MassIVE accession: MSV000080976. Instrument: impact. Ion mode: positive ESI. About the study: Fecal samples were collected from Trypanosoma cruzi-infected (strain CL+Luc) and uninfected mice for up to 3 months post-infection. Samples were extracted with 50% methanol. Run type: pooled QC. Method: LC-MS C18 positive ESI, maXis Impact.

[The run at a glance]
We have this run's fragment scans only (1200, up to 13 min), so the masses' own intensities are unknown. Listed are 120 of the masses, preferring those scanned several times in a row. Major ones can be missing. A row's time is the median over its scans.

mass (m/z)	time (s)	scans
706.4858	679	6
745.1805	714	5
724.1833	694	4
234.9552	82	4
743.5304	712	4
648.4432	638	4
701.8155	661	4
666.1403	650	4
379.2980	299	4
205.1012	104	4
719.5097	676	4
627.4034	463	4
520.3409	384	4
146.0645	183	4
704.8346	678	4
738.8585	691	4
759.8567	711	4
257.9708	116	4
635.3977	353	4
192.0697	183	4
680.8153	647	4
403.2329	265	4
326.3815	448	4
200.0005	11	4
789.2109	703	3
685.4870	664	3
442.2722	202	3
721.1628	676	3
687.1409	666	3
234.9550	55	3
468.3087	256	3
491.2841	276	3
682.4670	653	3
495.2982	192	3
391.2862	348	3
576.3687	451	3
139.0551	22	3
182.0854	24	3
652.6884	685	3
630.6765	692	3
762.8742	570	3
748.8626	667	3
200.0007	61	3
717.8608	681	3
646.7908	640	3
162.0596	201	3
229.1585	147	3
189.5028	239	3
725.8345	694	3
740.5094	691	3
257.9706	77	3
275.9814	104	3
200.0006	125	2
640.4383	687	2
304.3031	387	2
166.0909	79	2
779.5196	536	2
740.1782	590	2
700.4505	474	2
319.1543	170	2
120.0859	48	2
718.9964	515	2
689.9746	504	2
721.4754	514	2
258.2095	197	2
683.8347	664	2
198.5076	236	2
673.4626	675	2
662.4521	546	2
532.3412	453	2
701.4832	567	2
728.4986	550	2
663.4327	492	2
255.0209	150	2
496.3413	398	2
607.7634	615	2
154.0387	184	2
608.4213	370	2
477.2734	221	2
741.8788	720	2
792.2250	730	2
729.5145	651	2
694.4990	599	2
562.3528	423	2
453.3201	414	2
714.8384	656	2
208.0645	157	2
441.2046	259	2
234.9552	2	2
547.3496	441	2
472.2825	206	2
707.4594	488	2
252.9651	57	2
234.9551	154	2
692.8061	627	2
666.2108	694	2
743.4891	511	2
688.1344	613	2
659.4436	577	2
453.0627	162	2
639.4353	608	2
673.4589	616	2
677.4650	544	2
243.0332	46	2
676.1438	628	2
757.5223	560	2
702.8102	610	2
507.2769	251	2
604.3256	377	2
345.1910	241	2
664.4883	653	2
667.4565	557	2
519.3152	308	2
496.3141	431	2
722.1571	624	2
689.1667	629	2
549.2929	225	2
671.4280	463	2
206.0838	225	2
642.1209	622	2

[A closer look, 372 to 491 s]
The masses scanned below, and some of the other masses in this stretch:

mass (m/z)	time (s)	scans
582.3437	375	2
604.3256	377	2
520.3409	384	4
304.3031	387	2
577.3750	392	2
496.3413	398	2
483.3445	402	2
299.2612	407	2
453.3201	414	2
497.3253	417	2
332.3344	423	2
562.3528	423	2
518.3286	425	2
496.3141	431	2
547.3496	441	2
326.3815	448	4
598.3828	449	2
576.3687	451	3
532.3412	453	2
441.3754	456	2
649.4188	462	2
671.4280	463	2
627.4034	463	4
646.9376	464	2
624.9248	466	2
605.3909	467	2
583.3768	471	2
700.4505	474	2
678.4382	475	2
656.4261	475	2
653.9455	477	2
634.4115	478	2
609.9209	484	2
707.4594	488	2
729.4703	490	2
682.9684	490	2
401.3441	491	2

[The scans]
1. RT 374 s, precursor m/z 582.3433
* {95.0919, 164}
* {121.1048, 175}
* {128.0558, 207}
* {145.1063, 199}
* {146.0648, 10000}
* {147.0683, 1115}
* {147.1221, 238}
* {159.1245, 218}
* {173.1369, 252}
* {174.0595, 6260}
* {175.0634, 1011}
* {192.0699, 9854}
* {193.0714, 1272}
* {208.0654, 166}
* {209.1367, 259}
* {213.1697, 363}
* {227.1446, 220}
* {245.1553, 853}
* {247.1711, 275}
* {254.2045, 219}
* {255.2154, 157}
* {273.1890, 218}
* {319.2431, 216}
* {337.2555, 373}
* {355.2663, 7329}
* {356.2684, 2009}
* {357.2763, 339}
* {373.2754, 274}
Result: Composition C34H48NO7+; not identified further. This scan alone may not settle the call.

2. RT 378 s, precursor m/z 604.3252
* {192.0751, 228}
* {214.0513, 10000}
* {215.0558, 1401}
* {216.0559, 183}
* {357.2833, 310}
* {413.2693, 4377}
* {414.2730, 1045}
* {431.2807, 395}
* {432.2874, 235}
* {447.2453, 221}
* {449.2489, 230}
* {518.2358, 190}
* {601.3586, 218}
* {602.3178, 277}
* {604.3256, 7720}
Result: Tentative composition C34H47NNaO7+.
Chance of each structure for C34H47NO7 [M+Na]+: CC(CCC(=O)O)C1CCC2C3C(O)CC4CC(OC(=O)CC5C(=O)Nc6ccccc65)CCC4(C)C3CC(O)C12C (in silico) 0.23; not listed 0.77

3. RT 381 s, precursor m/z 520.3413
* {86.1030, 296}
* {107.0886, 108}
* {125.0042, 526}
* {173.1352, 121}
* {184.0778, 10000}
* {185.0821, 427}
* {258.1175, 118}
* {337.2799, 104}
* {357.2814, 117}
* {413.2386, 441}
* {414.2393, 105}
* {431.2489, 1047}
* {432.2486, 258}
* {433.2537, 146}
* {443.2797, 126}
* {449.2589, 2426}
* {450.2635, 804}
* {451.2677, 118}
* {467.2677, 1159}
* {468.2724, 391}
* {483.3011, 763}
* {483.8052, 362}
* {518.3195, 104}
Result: Ion C26H51NO7P+, likely [M+H]+ of C26H50NO7P; structure open. This scan alone may not settle the call.

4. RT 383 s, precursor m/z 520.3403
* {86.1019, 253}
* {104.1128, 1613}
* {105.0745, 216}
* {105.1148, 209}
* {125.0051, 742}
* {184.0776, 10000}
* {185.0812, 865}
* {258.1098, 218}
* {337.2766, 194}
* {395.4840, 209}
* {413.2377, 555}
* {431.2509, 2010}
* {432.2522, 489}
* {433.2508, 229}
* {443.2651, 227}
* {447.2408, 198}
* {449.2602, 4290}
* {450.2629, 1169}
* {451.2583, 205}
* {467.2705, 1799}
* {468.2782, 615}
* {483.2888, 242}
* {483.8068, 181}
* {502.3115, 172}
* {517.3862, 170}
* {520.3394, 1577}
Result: Ion C26H51NO7P+, likely [M+H]+ of C26H50NO7P; structure open. This scan alone may not settle the call.

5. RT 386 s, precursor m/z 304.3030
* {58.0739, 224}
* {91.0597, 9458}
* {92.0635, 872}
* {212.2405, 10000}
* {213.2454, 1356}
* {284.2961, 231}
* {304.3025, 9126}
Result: [M]+ of C21H38N: Benzododecinium, CCCCCCCCCCCC[N+](C)(C)Cc1ccccc1, or an isomer much like it.

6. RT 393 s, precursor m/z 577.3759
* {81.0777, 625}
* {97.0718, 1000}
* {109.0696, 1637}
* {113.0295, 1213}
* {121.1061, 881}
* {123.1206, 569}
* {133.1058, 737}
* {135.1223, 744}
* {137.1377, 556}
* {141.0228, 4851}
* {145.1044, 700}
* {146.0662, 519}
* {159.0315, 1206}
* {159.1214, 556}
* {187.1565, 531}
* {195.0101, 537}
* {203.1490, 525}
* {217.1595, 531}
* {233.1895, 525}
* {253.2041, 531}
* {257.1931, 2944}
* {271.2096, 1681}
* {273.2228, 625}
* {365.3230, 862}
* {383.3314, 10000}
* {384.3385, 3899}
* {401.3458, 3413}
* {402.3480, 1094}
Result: Mass differences fit C6H8O6 to 401.3458. Ion C33H53O8+, likely [M+H]+ of C33H52O8; structure open.

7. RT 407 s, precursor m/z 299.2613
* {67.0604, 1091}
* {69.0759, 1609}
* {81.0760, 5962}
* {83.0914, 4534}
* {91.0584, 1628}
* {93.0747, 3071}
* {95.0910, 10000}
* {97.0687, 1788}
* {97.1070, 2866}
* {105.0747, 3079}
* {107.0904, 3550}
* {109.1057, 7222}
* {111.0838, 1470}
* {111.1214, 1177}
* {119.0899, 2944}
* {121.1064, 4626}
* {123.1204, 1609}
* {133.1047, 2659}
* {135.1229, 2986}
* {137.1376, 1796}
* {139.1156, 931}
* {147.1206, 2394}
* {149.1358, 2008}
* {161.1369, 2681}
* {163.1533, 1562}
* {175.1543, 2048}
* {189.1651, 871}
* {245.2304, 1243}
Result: Mass differences fit 3 H2O to 245.2304. Tentative composition C18H35O3+. This scan alone may not settle the call. Much of the strong signal is not assigned to this ion.

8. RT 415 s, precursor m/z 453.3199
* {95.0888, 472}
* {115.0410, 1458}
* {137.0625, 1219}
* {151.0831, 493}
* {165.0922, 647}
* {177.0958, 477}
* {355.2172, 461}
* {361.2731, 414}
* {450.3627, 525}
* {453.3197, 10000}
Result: Composition C24H46NaO6+; not identified further. This scan alone may not settle the call.

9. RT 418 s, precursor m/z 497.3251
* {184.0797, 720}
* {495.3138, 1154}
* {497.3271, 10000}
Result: Tentative composition C29H46NaO5+. This scan alone may not settle the call.

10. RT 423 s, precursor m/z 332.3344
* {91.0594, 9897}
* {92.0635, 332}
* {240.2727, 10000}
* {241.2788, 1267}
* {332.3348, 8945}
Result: Composition C23H42N+; not identified further. This scan alone may not settle the call. Much of the strong signal is not assigned to this ion.

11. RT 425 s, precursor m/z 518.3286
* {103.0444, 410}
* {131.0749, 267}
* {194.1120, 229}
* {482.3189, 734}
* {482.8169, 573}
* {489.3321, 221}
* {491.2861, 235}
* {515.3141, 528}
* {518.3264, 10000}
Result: Tentative composition C26H49NO7P+. This scan alone may not settle the call.

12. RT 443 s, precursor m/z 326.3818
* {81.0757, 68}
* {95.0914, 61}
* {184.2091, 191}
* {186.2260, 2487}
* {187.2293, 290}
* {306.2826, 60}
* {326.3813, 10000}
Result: Tentative composition C22H48N+. This scan alone may not settle the call.

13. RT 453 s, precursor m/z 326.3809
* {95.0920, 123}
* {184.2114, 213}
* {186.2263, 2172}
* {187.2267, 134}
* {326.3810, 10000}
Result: Composition C22H48N+; not identified further. This scan alone may not settle the call.

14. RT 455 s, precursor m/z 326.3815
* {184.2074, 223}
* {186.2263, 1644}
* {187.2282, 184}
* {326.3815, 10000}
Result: Composition C22H48N+; not identified further. This scan alone may not settle the call.

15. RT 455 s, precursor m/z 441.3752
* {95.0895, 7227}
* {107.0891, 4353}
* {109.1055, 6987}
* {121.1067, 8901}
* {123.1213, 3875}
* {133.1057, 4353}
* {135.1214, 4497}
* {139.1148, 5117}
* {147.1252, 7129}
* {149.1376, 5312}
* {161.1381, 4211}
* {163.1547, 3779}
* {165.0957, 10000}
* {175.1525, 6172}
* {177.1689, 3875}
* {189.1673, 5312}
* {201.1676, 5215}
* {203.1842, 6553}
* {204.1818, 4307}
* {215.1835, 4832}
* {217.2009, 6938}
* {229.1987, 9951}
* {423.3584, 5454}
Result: Composition C30H49O2+; not identified further. Much of the strong signal is not assigned to this ion.

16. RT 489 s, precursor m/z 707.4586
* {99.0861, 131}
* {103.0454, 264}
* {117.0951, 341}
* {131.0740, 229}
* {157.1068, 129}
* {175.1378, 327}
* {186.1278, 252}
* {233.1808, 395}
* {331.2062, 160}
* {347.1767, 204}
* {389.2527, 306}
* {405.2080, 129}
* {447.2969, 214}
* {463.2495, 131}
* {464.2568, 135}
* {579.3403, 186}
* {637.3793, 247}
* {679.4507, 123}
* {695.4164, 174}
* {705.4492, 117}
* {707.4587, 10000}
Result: Tentative composition C34H68NaO13+. This scan alone may not settle the call.

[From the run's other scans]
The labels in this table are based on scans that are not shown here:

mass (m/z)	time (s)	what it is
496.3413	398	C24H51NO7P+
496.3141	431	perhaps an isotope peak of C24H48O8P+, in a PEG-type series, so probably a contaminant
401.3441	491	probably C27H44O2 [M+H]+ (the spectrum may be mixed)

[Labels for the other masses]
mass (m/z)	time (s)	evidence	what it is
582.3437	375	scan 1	probably C34H48NO7+
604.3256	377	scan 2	tentatively C34H47NNaO7+
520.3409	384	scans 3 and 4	probably C26H50NO7P [M+H]+
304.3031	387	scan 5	likely Benzododecinium or an isomer, C21H38N [M]+, usually a lab contaminant
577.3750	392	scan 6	probably C33H52O8 [M+H]+
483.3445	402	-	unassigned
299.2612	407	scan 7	tentatively C18H35O3+ (the spectrum may be mixed)
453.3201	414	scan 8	probably C24H46NaO6+
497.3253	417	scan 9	tentatively C29H46NaO5+
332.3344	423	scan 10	probably C23H42N+ (the spectrum may be mixed)
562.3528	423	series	likely an ethoxylated polymer, in a series with steps of C2H4O
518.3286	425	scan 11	tentatively C26H49NO7P+, in a PEG-type series, so probably a contaminant
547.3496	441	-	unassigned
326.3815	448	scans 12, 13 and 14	tentatively C22H48N+
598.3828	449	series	likely an ethoxylated polymer, in a series with steps of C2H4O
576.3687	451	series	likely an ethoxylated polymer, in a series with steps of C2H4O
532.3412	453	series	likely an ethoxylated polymer, in a series with steps of C2H4O
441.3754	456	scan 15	probably C30H49O2+ (the spectrum may be mixed)
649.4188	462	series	likely an ethoxylated polymer, in a series with steps of C2H4O
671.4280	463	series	likely an ethoxylated polymer, in a series with steps of C2H4O
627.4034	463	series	likely an ethoxylated polymer, in a series with steps of C2H4O
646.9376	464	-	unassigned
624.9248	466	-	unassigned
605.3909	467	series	likely an ethoxylated polymer, in a series with steps of C2H4O
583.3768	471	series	likely an ethoxylated polymer, in a series with steps of C2H4O
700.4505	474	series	likely an ethoxylated polymer, in a series with steps of C2H4O
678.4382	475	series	likely an ethoxylated polymer, in a series with steps of C2H4O
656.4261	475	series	likely an ethoxylated polymer, in a series with steps of C2H4O
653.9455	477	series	likely an ethoxylated polymer, in a series with steps of C2H4O
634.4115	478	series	likely an ethoxylated polymer, in a series with steps of C2H4O
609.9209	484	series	likely an ethoxylated polymer, in a series with steps of C2H4O
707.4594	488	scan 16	tentatively C34H68NaO13+, in a PEG-type series, so probably a contaminant
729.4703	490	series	likely an ethoxylated polymer, in a series with steps of C2H4O
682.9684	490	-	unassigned